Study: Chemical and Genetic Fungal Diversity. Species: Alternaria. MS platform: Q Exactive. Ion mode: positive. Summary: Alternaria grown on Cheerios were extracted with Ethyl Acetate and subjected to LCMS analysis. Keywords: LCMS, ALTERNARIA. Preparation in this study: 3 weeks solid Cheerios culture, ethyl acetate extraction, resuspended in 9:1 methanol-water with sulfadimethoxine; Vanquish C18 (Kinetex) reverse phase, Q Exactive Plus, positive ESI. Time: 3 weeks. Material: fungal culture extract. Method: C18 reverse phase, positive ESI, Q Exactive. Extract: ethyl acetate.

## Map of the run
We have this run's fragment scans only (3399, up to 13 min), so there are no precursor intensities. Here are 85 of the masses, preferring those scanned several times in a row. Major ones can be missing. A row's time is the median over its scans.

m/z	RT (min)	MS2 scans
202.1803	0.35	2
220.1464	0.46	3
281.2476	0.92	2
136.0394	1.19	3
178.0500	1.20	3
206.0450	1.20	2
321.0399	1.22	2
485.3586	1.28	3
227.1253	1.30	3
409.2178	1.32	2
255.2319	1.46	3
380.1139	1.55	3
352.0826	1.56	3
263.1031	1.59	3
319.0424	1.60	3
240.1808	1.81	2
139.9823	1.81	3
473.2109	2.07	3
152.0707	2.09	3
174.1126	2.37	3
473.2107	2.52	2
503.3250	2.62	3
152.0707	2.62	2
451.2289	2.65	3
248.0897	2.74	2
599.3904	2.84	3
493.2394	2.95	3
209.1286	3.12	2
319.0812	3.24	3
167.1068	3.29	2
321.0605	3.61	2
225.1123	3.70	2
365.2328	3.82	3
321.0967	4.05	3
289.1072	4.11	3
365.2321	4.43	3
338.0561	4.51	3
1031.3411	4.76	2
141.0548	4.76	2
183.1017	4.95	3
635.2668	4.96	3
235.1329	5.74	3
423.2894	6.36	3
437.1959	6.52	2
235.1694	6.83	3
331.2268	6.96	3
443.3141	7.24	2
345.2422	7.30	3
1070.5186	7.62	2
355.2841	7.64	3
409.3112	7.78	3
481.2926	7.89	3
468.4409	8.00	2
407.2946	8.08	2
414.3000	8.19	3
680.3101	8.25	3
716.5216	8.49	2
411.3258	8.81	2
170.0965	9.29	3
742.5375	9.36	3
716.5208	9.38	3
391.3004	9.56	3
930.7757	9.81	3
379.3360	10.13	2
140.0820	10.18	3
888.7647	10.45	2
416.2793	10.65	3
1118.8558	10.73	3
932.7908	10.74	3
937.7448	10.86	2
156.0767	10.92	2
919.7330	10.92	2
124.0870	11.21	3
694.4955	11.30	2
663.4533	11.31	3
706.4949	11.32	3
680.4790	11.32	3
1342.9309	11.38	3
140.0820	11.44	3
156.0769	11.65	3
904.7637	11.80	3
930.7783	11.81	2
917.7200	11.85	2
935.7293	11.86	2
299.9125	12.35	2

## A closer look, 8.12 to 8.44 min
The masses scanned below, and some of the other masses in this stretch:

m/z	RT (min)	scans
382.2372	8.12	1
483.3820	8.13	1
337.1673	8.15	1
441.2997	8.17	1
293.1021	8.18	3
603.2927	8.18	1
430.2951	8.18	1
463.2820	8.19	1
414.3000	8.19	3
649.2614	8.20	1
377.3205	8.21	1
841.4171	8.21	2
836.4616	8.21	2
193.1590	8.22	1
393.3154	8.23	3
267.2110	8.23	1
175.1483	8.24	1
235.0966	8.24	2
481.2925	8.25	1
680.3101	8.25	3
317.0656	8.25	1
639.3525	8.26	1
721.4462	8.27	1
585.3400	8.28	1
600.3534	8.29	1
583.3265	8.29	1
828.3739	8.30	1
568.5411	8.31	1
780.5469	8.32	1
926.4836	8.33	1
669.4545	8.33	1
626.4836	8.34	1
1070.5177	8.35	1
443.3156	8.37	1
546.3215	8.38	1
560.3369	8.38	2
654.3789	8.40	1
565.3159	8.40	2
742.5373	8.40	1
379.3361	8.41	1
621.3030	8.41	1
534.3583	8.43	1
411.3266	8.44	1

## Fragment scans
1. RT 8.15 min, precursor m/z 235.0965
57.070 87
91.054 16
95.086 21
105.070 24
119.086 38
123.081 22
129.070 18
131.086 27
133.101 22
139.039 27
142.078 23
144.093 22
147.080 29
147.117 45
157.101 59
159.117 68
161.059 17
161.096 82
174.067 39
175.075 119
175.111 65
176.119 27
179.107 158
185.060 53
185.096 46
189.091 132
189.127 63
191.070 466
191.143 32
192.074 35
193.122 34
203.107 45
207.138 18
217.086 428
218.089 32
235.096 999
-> Composition C13H15O4+; not identified further. Estimated probability 1.00.
Peak formulas, by exact mass: 235.096 C13H15O4+ precursor | 217.086 C13H13O3+ (H2O lost) | 191.070 C11H11O3+ (C2H4O lost) | 189.091 C12H13O2+ (CH2O2 lost) | 185.060 C12H9O2+ | 179.107 C11H15O2+ (C2O2 lost) | 175.075 C11H11O2+ (C2H4O2 lost) | 161.096 C11H13O+ (C2H2O3 lost) | 157.101 C12H13+ (CH2O4 lost) | 147.117 C11H15+ (C2O4 lost) | 147.080 C10H11O+ (C3H4O3 lost) | 139.039 C7H7O3+ (C6H8O lost) | 133.101 C10H13+ | 131.086 C10H11+ | 123.081 C8H11O+ | 119.086 C9H11+ | 105.070 C8H9+ | 95.086 C7H11+ | 57.070 C4H9+

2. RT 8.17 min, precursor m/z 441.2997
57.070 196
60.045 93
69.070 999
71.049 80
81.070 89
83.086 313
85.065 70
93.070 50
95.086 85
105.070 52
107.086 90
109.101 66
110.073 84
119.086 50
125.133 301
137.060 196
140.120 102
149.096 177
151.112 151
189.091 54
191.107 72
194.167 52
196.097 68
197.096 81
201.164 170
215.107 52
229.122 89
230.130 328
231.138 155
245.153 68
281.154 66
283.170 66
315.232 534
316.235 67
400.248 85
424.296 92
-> Composition C28H41O4+; not identified further. Estimated probability 0.93.
Peak formulas, by exact mass: 315.232 C21H31O2+ | 283.170 C19H23O2+ | 281.154 C19H21O2+ | 245.153 C16H21O2+ | 231.138 C15H19O2+ | 230.130 C15H18O2+• | 229.122 C15H17O2+ | 215.107 C14H15O2+ | 201.164 C15H21+ | 197.096 C14H13O+ | 191.107 C12H15O2+ | 189.091 C12H13O2+ | 151.112 C10H15O+ | 149.096 C10H13O+ | 137.060 C8H9O2+ | 125.133 C9H17+ | 119.086 C9H11+ | 109.101 C8H13+ | 107.086 C8H11+ | 105.070 C8H9+ | 95.086 C7H11+ | 93.070 C7H9+ | 85.065 C5H9O+ | 83.086 C6H11+ | 81.070 C6H9+ | 71.049 C4H7O+ | 69.070 C5H9+ | 57.070 C4H9+

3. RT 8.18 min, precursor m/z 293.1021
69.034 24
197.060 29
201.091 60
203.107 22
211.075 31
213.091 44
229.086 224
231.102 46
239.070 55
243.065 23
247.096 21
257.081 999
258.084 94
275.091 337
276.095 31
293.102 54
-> Neutral formula C15H16O6 ([M+H]+); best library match Altenuene, SMILES COc1cc(O)c2c(c1)C1=CC(O)C(O)CC1(C)OC2=O.
Peak formulas, by exact mass: 293.102 C15H17O6+ precursor | 275.091 C15H15O5+ (H2O lost) | 257.081 C15H13O4+ (2 H2O lost) | 247.096 C14H15O4+ (CH2O2 lost) | 239.070 C15H11O3+ (3 H2O lost) | 231.102 C14H15O3+ (CH2O3 lost) | 229.086 C14H13O3+ (CH2O2 + H2O lost) | 213.091 C14H13O2+ (CH4O4 lost) | 203.107 C13H15O2+ (C2H2O4 lost) | 69.034 C4H5O+

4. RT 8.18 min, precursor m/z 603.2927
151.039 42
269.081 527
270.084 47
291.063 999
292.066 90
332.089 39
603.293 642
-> Tentative composition C34H44NaO8+. Estimated probability 0.79.
Peak formulas, by exact mass: 603.293 C34H44NaO8+ precursor | 291.063 C16H12NaO4+ | 269.081 C16H13O4+ | 151.039 C8H7O3+

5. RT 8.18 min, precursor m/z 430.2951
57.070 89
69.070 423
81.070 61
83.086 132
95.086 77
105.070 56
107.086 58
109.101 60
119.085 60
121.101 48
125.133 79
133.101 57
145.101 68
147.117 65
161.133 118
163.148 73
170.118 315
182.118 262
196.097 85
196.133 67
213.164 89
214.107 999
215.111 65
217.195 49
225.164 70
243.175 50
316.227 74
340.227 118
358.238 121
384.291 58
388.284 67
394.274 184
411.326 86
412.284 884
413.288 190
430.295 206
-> Level 2: C26H39NO4 | [M+H]+ | Oc1c(C(=O)C2C3C(C)CC(C)CC3C=CC2C2(C)OC2C)c(O)c(C(C)CC)n1C.
Peak formulas, by exact mass: 430.295 C26H40NO4+ precursor | 412.284 C26H38NO3+ (H2O lost) | 394.274 C26H36NO2+ (2 H2O lost) | 388.284 C24H38NO3+ (C2H2O lost) | 384.291 C25H38NO2+ (CH2O2 lost) | 358.238 C22H32NO3+ from *C1C=CC2CC(C)CC(C)C2C1C(=O)c1c(O)c(C(C)CC)n(C)c1O | 340.227 C22H30NO2+ (C4H10O2 lost) | 316.227 C20H30NO2+ | 243.175 C17H23O+ | 225.164 C17H21+ | 217.195 C16H25+ | 214.107 C10H16NO4+ | 213.164 C16H21+ | 196.133 C11H18NO2+ | 196.097 C10H14NO3+ from *C(=O)c1c(O)c(C(C)CC)n(C)c1O | 182.118 C10H16NO2+ | 170.118 C9H16NO2+ from *c1c(O)c(C(C)CC)n(C)c1O | 163.148 C12H19+ | 161.133 C12H17+ | 147.117 C11H15+ | 145.101 C11H13+ | 121.101 C9H13+ | 119.085 C9H11+ | 109.101 C8H13+ | 107.086 C8H11+ | 105.070 C8H9+ | 95.086 C7H11+ | 81.070 C6H9+ | 69.070 C5H9+ | 57.070 C4H9+ from *C(C)CC

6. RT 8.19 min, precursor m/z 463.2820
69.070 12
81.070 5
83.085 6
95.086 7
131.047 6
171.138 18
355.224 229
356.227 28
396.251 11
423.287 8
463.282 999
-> Ion C28H40NaO4+, likely [M+Na]+ of C28H40O4; structure open. Estimated probability 0.74.
Possible structures for C28H40O4 [M+Na]+ (probability): Jiangxienone, CC(C)C(C)C=CC(C)C1CCC2C(=CC(=O)OC3(C)CCC=CC3=O)C(=O)CCC21C 0.48 | not listed 0.52
Peak formulas, by exact mass: 463.282 C28H40NaO4+ precursor | 355.224 C21H32NaO3+ | 171.138 C10H19O2+ | 69.070 C5H9+

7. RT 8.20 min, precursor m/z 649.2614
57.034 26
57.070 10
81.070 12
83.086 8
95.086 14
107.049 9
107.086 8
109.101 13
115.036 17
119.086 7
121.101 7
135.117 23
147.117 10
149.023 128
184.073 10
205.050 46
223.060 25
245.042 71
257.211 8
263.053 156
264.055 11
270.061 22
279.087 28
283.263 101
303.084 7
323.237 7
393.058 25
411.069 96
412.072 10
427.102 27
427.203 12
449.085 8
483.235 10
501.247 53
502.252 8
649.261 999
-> Ion C34H42NaO11+, likely [M+Na]+ of C34H42O11; structure open. Estimated probability 0.76.
Peak formulas, by exact mass: 649.261 C34H42NaO11+ precursor | 483.235 C26H36NaO7+ | 449.085 C22H18NaO9+ | 427.102 C22H19O9+ | 411.069 C19H16NaO9+ | 393.058 C19H14NaO8+ | 323.237 C23H31O+ | 303.084 C14H16NaO6+ | 283.263 C18H35O2+ | 279.087 C14H15O6+ | 263.053 C11H12NaO6+ | 257.211 C15H29O3+ | 245.042 C11H10NaO5+ | 223.060 C11H11O5+ | 205.050 C11H9O4+ | 149.023 C8H5O3+ | 147.117 C11H15+ | 135.117 C10H15+ | 121.101 C9H13+ | 119.086 C9H11+ | 115.036 C3H8NaO3+ | 109.101 C8H13+ | 107.086 C8H11+ | 107.049 C7H7O+ | 95.086 C7H11+ | 83.086 C6H11+ | 81.070 C6H9+ | 57.070 C4H9+ | 57.034 C3H5O+

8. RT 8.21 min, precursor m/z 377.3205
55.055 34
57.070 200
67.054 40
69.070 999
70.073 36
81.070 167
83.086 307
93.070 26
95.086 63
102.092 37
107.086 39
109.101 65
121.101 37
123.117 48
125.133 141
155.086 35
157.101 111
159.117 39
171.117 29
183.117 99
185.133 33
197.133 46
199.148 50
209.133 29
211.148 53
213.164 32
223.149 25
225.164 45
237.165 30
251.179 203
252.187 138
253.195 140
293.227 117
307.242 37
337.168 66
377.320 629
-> Composition C28H41+; not identified further. Estimated probability 1.00. Likely class: Steroids and steroid derivatives.
Peak formulas, by exact mass: 377.320 C28H41+ precursor | 293.227 C22H29+ (C6H12 lost) | 253.195 C19H25+ | 252.187 C19H24+• | 251.179 C19H23+ | 225.164 C17H21+ | 211.148 C16H19+ | 199.148 C15H19+ | 197.133 C15H17+ | 183.117 C14H15+ | 157.101 C12H13+ | 125.133 C9H17+ | 123.117 C9H15+ | 109.101 C8H13+ | 95.086 C7H11+ | 83.086 C6H11+ | 81.070 C6H9+ | 69.070 C5H9+ | 57.070 C4H9+

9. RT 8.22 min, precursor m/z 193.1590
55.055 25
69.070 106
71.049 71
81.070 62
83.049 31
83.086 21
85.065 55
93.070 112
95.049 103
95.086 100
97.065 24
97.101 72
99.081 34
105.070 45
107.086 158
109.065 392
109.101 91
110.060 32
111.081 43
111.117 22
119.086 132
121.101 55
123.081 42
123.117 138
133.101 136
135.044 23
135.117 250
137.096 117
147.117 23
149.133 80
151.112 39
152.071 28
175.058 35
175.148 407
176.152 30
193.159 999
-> Composition C13H21O+; not identified further. Estimated probability 1.00.
Possible structures for C13H20O [M+H]+ (probability): Ionone, CC(=O)C=CC1C(C)=CCCC1(C)C 0.39 | pseudoionone, CC(=O)C=CC=C(C)CCC=C(C)C 0.10 | 7-methyl-4-propan-2-yl-1,3,3a,4,5,7a-hexahydroinden-2-one, CC1=CCC(C(C)C)C2CC(=O)CC12 0.04 | not listed 0.47
Peak formulas, by exact mass: 193.159 C13H21O+ precursor | 175.148 C13H19+ (H2O lost) | 151.112 C10H15O+ (C3H6 lost) | 149.133 C11H17+ (C2H4O lost) | 147.117 C11H15+ (C2H6O lost) | 137.096 C9H13O+ (C4H8 lost) | 135.117 C10H15+ (C3H6O lost) | 133.101 C10H13+ (C3H8O lost) | 123.117 C9H15+ (C4H6O lost) | 123.081 C8H11O+ (C5H10 lost) | 121.101 C9H13+ (C4H8O lost) | 119.086 C9H11+ (C4H10O lost) | 111.117 C8H15+ (C5H6O lost) | 111.081 C7H11O+ (C6H10 lost) | 109.101 C8H13+ (C5H8O lost) | 109.065 C7H9O+ (C6H12 lost) | 107.086 C8H11+ (C5H10O lost) | 105.070 C8H9+ (C5H12O lost) | 99.081 C6H11O+ (C7H10 lost) | 97.101 C7H13+ (C6H8O lost) | 97.065 C6H9O+ (C7H12 lost) | 95.086 C7H11+ (C6H10O lost) | 95.049 C6H7O+ (C7H14 lost) | 93.070 C7H9+ | 85.065 C5H9O+ | 83.086 C6H11+ | 83.049 C5H7O+ | 81.070 C6H9+ | 71.049 C4H7O+ | 69.070 C5H9+ | 55.055 C4H7+

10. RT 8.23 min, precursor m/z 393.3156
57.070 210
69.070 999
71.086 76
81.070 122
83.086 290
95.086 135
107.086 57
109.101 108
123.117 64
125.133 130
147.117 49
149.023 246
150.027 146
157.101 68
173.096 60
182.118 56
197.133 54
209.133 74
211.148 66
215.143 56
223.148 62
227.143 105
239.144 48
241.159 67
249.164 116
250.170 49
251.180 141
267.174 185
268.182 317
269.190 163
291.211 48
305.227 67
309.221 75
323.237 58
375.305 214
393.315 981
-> Composition C28H41O+; not identified further. Estimated probability 0.95.
Peak formulas, by exact mass: 393.315 C28H41O+ precursor | 375.305 C28H39+ (H2O lost) | 323.237 C23H31O+ (C5H10 lost) | 309.221 C22H29O+ (C6H12 lost) | 305.227 C23H29+ (C5H12O lost) | 291.211 C22H27+ | 269.190 C19H25O+ | 268.182 C19H24O+• | 267.174 C19H23O+ | 251.180 C19H23+ | 249.164 C19H21+ | 241.159 C17H21O+ | 239.144 C17H19O+ | 227.143 C16H19O+ | 223.148 C17H19+ | 215.143 C15H19O+ | 211.148 C16H19+ | 209.133 C16H17+ | 197.133 C15H17+ | 173.096 C12H13O+ | 157.101 C12H13+ | 147.117 C11H15+ | 125.133 C9H17+ | 123.117 C9H15+ | 109.101 C8H13+ | 107.086 C8H11+ | 95.086 C7H11+ | 83.086 C6H11+ | 81.070 C6H9+ | 71.086 C5H11+ | 69.070 C5H9+ | 57.070 C4H9+

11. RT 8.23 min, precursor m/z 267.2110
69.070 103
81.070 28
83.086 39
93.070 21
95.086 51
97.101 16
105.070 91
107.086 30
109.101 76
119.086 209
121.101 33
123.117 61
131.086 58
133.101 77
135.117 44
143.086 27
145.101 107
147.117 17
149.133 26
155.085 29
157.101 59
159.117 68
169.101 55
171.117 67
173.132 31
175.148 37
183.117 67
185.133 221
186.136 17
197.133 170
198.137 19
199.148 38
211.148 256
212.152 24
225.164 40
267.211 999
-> Composition C20H27+; not identified further. Estimated probability 1.00.
Peak formulas, by exact mass: 267.211 C20H27+ precursor | 225.164 C17H21+ (C3H6 lost) | 211.148 C16H19+ (C4H8 lost) | 199.148 C15H19+ (C5H8 lost) | 197.133 C15H17+ (C5H10 lost) | 185.133 C14H17+ (C6H10 lost) | 183.117 C14H15+ (C6H12 lost) | 175.148 C13H19+ (C7H8 lost) | 173.132 C13H17+ (C7H10 lost) | 171.117 C13H15+ (C7H12 lost) | 169.101 C13H13+ (C7H14 lost) | 159.117 C12H15+ | 157.101 C12H13+ | 155.085 C12H11+ | 149.133 C11H17+ | 147.117 C11H15+ | 145.101 C11H13+ | 143.086 C11H11+ | 135.117 C10H15+ | 133.101 C10H13+ | 131.086 C10H11+ | 123.117 C9H15+ | 121.101 C9H13+ | 119.086 C9H11+ | 109.101 C8H13+ | 107.086 C8H11+ | 105.070 C8H9+ | 97.101 C7H13+ | 95.086 C7H11+ | 93.070 C7H9+ | 83.086 C6H11+ | 81.070 C6H9+ | 69.070 C5H9+

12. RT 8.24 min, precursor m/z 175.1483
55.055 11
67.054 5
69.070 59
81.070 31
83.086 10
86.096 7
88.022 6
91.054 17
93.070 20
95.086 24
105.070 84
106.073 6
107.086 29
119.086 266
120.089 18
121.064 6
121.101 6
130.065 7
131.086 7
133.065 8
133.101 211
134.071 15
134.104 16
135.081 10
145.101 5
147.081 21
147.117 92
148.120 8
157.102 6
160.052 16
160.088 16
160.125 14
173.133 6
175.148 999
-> Composition C13H19+; not identified further. Estimated probability 1.00.
Possible structures for C13H20O [M+H-H2O]+ (probability): 2,5,5-trimethyl-1,3,6,7-tetrahydronaphthalen-2-ol, CC1(O)CC=C2C(=CCCC2(C)C)C1 0.12 | CC1=CC2=CC(O)CC(C)(C)C2CC1 (in silico) 0.03 | not listed 0.85
Peak formulas, by exact mass: 175.148 C13H19+ precursor | 147.117 C11H15+ (C2H4 lost) | 133.101 C10H13+ (C3H6 lost) | 119.086 C9H11+ (C4H8 lost) | 107.086 C8H11+ (C5H8 lost) | 105.070 C8H9+ (C5H10 lost) | 95.086 C7H11+ (C6H8 lost) | 93.070 C7H9+ (C6H10 lost) | 91.054 C7H7+ (C6H12 lost) | 81.070 C6H9+ (C7H10 lost) | 69.070 C5H9+ | 55.055 C4H7+

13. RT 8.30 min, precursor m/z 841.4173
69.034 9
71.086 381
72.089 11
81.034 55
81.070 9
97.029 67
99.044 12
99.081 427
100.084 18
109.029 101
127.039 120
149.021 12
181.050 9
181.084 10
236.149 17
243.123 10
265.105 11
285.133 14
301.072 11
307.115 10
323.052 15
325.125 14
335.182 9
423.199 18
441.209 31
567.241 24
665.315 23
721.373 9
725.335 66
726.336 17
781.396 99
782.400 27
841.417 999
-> Tentative composition C40H66NaO17+. Estimated probability 0.64.
Peak formulas, by exact mass: 841.417 C40H66NaO17+ precursor | 781.396 C38H62NaO15+ (C2H4O2 lost) | 725.335 C34H54NaO15+ | 665.315 C32H50NaO13+ | 567.241 C26H40NaO12+ | 441.209 C20H34NaO9+ | 423.199 C20H32NaO8+ | 127.039 C6H7O3+ | 109.029 C6H5O2+ | 99.081 C6H11O+ | 97.029 C5H5O2+ | 81.034 C5H5O+ | 71.086 C5H11+

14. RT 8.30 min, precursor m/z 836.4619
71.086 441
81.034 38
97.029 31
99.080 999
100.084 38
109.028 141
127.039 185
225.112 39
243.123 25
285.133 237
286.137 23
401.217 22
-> Small ions: 127.039 C6H7O3+, 109.028 C6H5O2+, 99.080 C6H11O+, 71.086 C5H11+.

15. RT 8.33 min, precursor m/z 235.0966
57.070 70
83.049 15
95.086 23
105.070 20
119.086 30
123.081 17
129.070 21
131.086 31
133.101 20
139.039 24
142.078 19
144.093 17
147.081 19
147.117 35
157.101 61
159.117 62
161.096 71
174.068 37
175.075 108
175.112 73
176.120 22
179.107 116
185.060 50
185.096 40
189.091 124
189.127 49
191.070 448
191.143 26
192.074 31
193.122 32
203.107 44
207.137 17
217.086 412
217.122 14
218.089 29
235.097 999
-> Composition C13H15O4+; not identified further. Estimated probability 1.00.
Peak formulas, by exact mass: 235.097 C13H15O4+ precursor | 217.086 C13H13O3+ (H2O lost) | 191.070 C11H11O3+ (C2H4O lost) | 189.091 C12H13O2+ (CH2O2 lost) | 185.060 C12H9O2+ | 179.107 C11H15O2+ (C2O2 lost) | 175.075 C11H11O2+ (C2H4O2 lost) | 161.096 C11H13O+ (C2H2O3 lost) | 157.101 C12H13+ (CH2O4 lost) | 147.117 C11H15+ (C2O4 lost) | 147.081 C10H11O+ (C3H4O3 lost) | 139.039 C7H7O3+ (C6H8O lost) | 133.101 C10H13+ | 131.086 C10H11+ | 129.070 C10H9+ | 119.086 C9H11+ | 105.070 C8H9+ | 95.086 C7H11+ | 57.070 C4H9+

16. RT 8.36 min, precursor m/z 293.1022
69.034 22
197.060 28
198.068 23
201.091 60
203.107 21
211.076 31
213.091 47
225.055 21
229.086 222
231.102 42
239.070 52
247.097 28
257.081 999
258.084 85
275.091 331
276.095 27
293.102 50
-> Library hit: Altenuene; C15H16O6; [M+H]+; COc1cc(O)c2c(c1)C1=CC(O)C(O)CC1(C)OC2=O. Compound class: Organoheterocyclic compounds > Benzopyrans.
Peak formulas, by exact mass: 293.102 C15H17O6+ precursor | 275.091 C15H15O5+ (H2O lost) | 257.081 C15H13O4+ (2 H2O lost) | 247.097 C14H15O4+ (CH2O2 lost) | 239.070 C15H11O3+ (3 H2O lost) | 231.102 C14H15O3+ (CH2O3 lost) | 229.086 C14H13O3+ (CH2O2 + H2O lost) | 225.055 C14H9O3+ | 213.091 C14H13O2+ (CH4O4 lost) | 211.076 C14H11O2+ | 203.107 C13H15O2+ (C2H2O4 lost) | 201.091 C13H13O2+ (C2H4O4 lost) | 197.060 C13H9O2+

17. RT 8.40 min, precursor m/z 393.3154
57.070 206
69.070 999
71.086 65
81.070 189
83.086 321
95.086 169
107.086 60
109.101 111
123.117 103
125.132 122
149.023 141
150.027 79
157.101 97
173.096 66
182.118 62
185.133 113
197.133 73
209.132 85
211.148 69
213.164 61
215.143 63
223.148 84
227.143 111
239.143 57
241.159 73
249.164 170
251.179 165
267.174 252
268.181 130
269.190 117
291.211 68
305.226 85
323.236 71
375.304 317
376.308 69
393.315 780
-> Composition C28H41O+; not identified further. Estimated probability 0.96. Likely class: Steroids and steroid derivatives.
Peak formulas, by exact mass: 393.315 C28H41O+ precursor | 375.304 C28H39+ (H2O lost) | 323.236 C23H31O+ (C5H10 lost) | 305.226 C23H29+ (C5H12O lost) | 291.211 C22H27+ | 269.190 C19H25O+ | 267.174 C19H23O+ | 251.179 C19H23+ | 249.164 C19H21+ | 241.159 C17H21O+ | 239.143 C17H19O+ | 227.143 C16H19O+ | 223.148 C17H19+ | 215.143 C15H19O+ | 213.164 C16H21+ | 211.148 C16H19+ | 209.132 C16H17+ | 197.133 C15H17+ | 185.133 C14H17+ | 173.096 C12H13O+ | 157.101 C12H13+ | 125.132 C9H17+ | 123.117 C9H15+ | 109.101 C8H13+ | 107.086 C8H11+ | 95.086 C7H11+ | 83.086 C6H11+ | 81.070 C6H9+ | 71.086 C5H11+ | 69.070 C5H9+ | 57.070 C4H9+

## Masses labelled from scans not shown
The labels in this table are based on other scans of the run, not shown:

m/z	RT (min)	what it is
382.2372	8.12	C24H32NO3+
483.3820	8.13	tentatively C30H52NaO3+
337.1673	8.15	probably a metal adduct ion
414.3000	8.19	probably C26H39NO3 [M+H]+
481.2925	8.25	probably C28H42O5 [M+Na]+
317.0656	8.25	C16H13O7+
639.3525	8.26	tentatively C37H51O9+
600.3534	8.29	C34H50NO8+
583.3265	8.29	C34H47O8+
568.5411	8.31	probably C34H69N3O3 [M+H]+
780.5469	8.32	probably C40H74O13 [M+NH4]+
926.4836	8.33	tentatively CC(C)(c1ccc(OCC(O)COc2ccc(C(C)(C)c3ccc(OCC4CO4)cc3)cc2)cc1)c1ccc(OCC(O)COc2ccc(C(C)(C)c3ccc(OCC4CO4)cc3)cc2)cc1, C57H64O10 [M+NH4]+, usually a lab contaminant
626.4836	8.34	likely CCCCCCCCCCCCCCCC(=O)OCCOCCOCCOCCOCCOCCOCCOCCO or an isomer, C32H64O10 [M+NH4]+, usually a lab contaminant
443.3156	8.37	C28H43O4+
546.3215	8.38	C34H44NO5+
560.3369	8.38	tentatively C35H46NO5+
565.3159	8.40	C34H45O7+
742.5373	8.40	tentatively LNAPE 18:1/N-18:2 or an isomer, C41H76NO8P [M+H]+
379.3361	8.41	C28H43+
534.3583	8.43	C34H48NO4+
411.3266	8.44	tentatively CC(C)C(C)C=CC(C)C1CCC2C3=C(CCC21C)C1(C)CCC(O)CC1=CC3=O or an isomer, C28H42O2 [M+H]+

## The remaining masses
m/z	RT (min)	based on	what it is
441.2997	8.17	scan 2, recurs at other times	C28H41O4+ (perhaps background, or a peak's tail)
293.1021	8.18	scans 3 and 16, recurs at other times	putatively Altenuene, C15H16O6 [M+H]+ (perhaps background, or a peak's tail)
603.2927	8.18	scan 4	tentatively C34H44NaO8+
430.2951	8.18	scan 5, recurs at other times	putatively CCC(C)c1c(O)c(C(=O)C2C3C(C)CC(C)CC3C=CC2C2(C)OC2C)c(O)n1C, C26H39NO4 [M+H]+ (perhaps background, or a peak's tail)
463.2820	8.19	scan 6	probably C28H40O4 [M+Na]+
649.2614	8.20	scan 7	probably C34H42O11 [M+Na]+
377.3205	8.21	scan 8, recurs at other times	C28H41+ (perhaps background, or a peak's tail)
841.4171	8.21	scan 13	tentatively C40H66NaO17+
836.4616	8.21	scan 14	unlabelled
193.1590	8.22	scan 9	C13H21O+
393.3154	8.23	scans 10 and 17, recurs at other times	C28H41O+ (perhaps background, or a peak's tail)
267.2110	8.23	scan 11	C20H27+
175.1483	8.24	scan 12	C13H19+
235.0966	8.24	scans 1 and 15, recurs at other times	C13H15O4+ (perhaps background, or a peak's tail)
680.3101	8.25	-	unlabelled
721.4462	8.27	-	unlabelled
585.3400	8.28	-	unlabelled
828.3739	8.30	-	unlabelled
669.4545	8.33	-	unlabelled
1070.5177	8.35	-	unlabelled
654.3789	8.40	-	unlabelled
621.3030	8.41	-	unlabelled